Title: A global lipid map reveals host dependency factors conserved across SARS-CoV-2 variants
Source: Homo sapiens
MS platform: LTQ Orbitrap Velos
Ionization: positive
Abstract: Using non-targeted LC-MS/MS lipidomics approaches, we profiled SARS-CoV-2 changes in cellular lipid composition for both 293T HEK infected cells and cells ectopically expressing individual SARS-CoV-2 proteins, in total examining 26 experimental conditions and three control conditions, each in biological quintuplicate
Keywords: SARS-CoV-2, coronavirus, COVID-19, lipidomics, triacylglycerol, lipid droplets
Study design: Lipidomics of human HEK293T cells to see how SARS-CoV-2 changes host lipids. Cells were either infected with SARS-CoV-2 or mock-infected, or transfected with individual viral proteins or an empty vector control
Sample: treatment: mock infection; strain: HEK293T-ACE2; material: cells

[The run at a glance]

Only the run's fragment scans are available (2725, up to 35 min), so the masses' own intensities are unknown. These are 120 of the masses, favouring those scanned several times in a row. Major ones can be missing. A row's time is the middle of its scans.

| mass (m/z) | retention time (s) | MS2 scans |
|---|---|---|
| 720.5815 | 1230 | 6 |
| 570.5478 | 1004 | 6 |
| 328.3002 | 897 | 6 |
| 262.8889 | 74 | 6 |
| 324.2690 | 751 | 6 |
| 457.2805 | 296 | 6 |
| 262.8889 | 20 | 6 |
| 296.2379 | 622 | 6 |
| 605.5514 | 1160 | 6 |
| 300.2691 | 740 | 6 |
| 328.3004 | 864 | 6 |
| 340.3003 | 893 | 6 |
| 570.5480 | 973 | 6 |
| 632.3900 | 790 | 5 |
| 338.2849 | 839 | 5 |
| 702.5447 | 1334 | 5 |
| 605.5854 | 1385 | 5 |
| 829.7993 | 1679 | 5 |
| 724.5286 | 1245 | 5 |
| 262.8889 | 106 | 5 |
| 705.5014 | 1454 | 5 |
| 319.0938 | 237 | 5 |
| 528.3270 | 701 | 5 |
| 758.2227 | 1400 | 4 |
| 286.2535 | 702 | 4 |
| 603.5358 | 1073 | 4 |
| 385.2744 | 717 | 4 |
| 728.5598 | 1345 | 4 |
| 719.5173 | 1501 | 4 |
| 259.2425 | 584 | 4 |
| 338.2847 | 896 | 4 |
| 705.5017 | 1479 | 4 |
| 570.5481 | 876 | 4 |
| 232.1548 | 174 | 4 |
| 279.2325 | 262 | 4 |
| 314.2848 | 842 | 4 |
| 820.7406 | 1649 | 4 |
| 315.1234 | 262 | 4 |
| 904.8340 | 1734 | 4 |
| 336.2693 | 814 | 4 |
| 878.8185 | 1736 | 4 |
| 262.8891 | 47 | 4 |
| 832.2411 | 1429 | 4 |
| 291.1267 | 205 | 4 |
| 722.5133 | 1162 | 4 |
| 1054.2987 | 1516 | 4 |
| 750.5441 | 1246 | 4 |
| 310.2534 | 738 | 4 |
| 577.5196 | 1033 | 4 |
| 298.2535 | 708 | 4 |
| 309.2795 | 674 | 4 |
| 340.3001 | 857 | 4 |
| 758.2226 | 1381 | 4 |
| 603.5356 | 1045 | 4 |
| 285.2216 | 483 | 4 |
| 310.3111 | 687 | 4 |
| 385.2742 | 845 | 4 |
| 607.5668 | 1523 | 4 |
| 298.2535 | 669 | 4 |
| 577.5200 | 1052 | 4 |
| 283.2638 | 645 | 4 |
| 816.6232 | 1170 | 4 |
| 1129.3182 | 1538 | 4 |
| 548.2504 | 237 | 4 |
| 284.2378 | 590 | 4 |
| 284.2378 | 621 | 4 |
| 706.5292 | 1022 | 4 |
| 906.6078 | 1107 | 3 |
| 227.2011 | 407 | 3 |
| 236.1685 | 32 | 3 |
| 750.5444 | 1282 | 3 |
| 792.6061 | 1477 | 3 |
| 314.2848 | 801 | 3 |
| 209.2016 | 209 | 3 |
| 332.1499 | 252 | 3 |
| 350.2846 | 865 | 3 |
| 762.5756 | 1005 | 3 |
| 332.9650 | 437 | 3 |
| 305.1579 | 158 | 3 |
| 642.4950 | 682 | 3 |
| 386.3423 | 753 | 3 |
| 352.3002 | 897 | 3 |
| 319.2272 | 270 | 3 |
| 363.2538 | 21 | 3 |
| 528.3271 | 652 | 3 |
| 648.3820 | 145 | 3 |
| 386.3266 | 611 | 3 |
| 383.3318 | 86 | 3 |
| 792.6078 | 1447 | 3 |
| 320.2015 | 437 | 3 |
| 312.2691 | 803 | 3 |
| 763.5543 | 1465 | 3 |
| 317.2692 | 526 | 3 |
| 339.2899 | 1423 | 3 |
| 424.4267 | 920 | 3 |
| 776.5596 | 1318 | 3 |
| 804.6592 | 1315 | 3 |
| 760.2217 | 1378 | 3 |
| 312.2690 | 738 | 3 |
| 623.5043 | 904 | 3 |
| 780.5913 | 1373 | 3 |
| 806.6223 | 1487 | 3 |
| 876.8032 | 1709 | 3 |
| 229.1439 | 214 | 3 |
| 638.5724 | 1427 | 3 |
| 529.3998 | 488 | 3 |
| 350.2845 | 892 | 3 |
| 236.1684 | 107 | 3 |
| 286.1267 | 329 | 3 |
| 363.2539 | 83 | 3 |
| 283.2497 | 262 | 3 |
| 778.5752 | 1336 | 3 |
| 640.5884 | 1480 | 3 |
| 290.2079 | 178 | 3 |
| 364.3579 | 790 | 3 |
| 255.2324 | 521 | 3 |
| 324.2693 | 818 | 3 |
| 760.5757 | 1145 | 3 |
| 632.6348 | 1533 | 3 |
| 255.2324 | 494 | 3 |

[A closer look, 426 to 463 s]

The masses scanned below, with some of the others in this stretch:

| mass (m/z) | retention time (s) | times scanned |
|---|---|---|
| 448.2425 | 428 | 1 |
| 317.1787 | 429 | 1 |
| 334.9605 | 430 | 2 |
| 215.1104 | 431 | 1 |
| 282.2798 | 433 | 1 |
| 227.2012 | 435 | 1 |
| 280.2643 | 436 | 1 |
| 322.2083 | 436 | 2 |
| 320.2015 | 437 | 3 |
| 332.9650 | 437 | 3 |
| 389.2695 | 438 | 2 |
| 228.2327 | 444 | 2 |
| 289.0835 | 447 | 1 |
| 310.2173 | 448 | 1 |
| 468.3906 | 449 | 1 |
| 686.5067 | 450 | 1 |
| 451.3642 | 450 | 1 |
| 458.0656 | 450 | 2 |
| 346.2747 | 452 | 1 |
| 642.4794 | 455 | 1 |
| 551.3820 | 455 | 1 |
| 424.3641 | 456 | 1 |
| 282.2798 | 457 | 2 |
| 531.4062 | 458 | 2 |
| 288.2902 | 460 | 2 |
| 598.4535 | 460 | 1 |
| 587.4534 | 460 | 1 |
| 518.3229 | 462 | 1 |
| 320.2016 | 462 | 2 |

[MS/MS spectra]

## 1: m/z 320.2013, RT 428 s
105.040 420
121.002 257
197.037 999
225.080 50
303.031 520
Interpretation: Best ion formula, uncertain: C22H26NO+. This scan alone may not settle the call. Some main peaks are unassigned, so the spectrum may be mixed.

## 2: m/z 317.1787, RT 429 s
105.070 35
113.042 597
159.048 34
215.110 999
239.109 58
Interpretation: Likely formula C16H28O4S ([M+H]+, ion C16H29O4S+).
Peak formulas, by exact mass: 215.110: C11H19O2S+; 113.042: C6H9S+

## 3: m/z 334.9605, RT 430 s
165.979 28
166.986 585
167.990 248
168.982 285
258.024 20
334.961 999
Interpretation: Likely inorganic or metal-containing ion.

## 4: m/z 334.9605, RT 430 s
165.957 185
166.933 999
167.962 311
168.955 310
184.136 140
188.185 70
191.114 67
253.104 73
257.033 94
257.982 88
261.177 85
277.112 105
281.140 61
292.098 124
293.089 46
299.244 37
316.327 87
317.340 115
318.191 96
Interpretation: Likely inorganic or metal-containing ion. This scan alone may not settle the call.

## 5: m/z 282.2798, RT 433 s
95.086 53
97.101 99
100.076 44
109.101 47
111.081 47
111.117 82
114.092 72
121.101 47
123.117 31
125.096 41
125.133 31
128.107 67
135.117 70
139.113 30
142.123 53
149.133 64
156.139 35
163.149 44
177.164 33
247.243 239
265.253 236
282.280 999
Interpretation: Tentatively the lipid FA 18:1 amide (C18H35NO, [M+H]+).
Peak formulas, by exact mass: 282.280: C18H36NO+ precursor; 265.253: C18H33O+; 247.243: C18H31+; 156.139: C9H18NO+; 149.133: C11H17+; 142.123: C8H16NO+; 139.113: C9H15O+; 135.117: C10H15+; 128.107: C7H14NO+; 125.133: C9H17+; 125.096: C8H13O+; 123.117: C9H15+; 121.101: C9H13+; 114.092: C6H12NO+; 111.117: C8H15+; 111.081: C7H11O+; 109.101: C8H13+; 100.076: C5H10NO+; 97.101: C7H13+; 95.086: C7H11+

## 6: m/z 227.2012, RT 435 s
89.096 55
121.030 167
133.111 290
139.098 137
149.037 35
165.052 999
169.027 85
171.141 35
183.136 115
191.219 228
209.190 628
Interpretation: Best ion formula, uncertain: C14H27O2+. This scan alone may not settle the call. Some main peaks are unassigned, so the spectrum may be mixed.

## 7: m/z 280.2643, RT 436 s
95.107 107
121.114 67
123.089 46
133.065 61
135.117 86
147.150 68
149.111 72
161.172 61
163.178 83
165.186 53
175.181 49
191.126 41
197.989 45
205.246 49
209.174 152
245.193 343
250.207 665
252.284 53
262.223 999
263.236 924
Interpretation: Fragments with one fitting formula: 135.117 C10H15+.

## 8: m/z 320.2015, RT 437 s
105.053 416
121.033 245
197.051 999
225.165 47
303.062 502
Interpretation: Best ion formula, uncertain: C22H26NO+. This scan alone may not settle the call. Some main peaks are unassigned, so the spectrum may be mixed.

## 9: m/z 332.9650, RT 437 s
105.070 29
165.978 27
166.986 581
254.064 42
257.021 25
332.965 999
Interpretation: The ion at 166.986 would be the monomer if this is a proton-bound dimer. Ranked ion formulas (unconfirmed): C10H6FN2O6S2+ 0.71. If right, neutral C10H5FN2O6S2, [M+H]+.

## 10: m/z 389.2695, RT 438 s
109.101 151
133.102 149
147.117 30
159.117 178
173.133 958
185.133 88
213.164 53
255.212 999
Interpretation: Composition C24H37O4+; not identified further.
Peak formulas, by exact mass: 255.212: C19H27+; 213.164: C16H21+; 185.133: C14H17+; 173.133: C13H17+; 159.117: C12H15+; 133.102: C10H13+; 109.101: C8H13+

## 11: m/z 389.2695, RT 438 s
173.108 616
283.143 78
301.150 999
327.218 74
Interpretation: Composition C24H37O4+; not identified further. This scan alone may not settle the call. Some main peaks are unassigned, so the spectrum may be mixed.

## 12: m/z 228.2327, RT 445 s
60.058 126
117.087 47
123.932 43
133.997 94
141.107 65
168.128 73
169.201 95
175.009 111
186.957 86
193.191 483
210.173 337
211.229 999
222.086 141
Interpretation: Best ion formula, uncertain: C14H30NO+.

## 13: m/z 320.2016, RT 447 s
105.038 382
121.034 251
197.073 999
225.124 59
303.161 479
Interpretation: Best ion formula, uncertain: C22H26NO+. This scan alone may not settle the call. Some main peaks are unassigned, so the spectrum may be mixed.

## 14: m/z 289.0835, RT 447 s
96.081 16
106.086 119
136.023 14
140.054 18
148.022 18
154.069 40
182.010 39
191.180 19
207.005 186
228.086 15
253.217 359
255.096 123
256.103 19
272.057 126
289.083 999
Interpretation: Best ion formula, uncertain: C15H17N2S2+.
Peak formulas, by exact mass: 289.083: C15H17N2S2+ precursor; 272.057: C15H14NS2+; 255.096: C15H15N2S+; 228.086: C14H14NS+; 207.005: C9H7N2S2+; 182.010: C8H8NS2+; 154.069: C8H12NS+; 148.022: C8H6NS+; 140.054: C7H10NS+; 96.081: C6H10N+

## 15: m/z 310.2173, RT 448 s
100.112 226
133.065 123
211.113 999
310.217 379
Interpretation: Likely formula C21H27NO ([M+H]+, ion C21H28NO+).
Peak formulas, by exact mass: 310.217: C21H28NO+ precursor; 211.113: C15H15O+; 133.065: C9H9O+; 100.112: C6H14N+

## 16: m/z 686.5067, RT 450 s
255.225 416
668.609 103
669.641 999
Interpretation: Composition C34H72NO12+; not identified further. This scan alone may not settle the call. Some main peaks are unassigned, so the spectrum may be mixed.

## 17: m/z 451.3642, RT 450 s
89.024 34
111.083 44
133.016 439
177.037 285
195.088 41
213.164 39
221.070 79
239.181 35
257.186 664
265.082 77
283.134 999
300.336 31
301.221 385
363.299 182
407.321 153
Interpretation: Composition C24H51O7+; not identified further. This ion alone may not settle the call. Some main peaks are unassigned, so the spectrum may be mixed.

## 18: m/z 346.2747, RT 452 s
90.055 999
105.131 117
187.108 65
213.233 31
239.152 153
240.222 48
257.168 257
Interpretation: Composition C22H36NO2+; not identified further.
Peak formulas, by exact mass: 90.055: C3H8NO2+

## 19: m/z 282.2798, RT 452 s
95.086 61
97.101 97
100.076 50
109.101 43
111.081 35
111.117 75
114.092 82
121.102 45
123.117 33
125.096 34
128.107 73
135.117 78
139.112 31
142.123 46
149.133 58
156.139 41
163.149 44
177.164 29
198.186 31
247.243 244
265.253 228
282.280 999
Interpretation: [M+H]+ of FA 18:1 amide, C18H35NO; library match, given at the level the spectrum supports. Double-bond position and branching are not determined.
Peak formulas, by exact mass: 282.280: C18H36NO+ precursor; 265.253: C18H33O+; 247.243: C18H31+; 198.186: C12H24NO+; 156.139: C9H18NO+; 149.133: C11H17+; 142.123: C8H16NO+; 139.112: C9H15O+; 135.117: C10H15+; 128.107: C7H14NO+; 125.096: C8H13O+; 123.117: C9H15+; 121.102: C9H13+; 114.092: C6H12NO+; 111.117: C8H15+; 111.081: C7H11O+; 109.101: C8H13+; 100.076: C5H10NO+; 97.101: C7H13+; 95.086: C7H11+

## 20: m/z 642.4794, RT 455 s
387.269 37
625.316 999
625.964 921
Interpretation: Composition C32H68NO11+; not identified further. This scan alone may not settle the call. Some main peaks are unassigned, so the spectrum may be mixed.

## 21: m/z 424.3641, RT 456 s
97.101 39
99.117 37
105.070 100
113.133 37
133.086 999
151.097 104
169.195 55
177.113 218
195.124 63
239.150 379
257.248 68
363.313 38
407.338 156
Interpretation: [M+NH4]+ of C22H46O6; probably Laureth-5, CCCCCCCCCCCCOCCOCCOCCOCCOCCO or a near isomer. Class: Organooxygen compounds.
Peak formulas, by exact mass: 407.338: C22H47O6+; 239.150: C10H23O6+; 195.124: C8H19O5+; 169.195: C12H25+; 151.097: C6H15O4+; 105.070: C8H9+

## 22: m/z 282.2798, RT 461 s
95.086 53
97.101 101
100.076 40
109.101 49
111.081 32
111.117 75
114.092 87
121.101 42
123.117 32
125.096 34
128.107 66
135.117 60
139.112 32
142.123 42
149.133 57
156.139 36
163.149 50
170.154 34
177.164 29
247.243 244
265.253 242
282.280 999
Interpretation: [M+H]+ of FA 18:1 amide, C18H35NO; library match, given at the level the spectrum supports.
Peak formulas, by exact mass: 282.280: C18H36NO+ precursor; 265.253: C18H33O+; 247.243: C18H31+; 170.154: C10H20NO+; 156.139: C9H18NO+; 149.133: C11H17+; 142.123: C8H16NO+; 139.112: C9H15O+; 135.117: C10H15+; 128.107: C7H14NO+; 125.096: C8H13O+; 123.117: C9H15+; 121.101: C9H13+; 114.092: C6H12NO+; 111.117: C8H15+; 111.081: C7H11O+; 109.101: C8H13+; 100.076: C5H10NO+; 97.101: C7H13+; 95.086: C7H11+

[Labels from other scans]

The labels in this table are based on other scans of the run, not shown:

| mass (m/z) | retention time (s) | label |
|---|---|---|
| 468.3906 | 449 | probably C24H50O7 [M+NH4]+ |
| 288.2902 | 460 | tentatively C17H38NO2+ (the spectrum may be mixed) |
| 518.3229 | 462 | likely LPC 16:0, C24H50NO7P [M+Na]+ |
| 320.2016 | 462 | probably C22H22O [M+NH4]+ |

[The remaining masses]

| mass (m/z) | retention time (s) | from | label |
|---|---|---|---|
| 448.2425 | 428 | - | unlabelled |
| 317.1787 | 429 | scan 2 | probably C16H28O4S [M+H]+ |
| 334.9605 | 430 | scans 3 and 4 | probably an inorganic or metal-containing ion |
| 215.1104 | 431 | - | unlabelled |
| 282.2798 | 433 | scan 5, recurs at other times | tentatively FA 18:1 amide, C18H35NO [M+H]+, usually a lab contaminant (perhaps background, or a peak's tail) |
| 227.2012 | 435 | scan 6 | tentatively C14H27O2+ (the spectrum may be mixed) |
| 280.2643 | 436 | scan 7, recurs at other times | unlabelled (perhaps background, or a peak's tail) |
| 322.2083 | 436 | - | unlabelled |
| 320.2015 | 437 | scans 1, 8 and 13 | tentatively C22H26NO+ (the spectrum may be mixed) |
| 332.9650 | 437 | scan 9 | unlabelled |
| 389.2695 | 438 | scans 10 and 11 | C24H37O4+ |
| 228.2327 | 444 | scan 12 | tentatively C14H30NO+ |
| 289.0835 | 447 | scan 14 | tentatively C15H17N2S2+ |
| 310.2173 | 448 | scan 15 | probably C21H27NO [M+H]+ |
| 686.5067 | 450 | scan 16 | probably C34H72NO12+ (the spectrum may be mixed) |
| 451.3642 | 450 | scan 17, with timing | probably [M+H]+ of the molecule that gives 468.3906 (C24H50O7) |
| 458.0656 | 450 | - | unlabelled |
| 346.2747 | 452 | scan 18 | C22H36NO2+ |
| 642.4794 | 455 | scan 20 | probably C32H68NO11+ (the spectrum may be mixed) |
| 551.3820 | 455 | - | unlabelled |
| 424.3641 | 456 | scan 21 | likely Laureth-5 or an isomer, C22H46O6 [M+NH4]+, usually a lab contaminant |
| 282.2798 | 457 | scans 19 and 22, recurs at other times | putatively FA 18:1 amide, C18H35NO [M+H]+, usually a lab contaminant (perhaps background, or a peak's tail) |
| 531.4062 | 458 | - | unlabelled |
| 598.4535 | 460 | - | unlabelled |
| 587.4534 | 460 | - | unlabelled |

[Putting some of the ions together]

- At 449 s, 2 masses probably come from one molecule, C24H50O7: 468.3906 [M+NH4]+ and 451.3642 [M+H]+.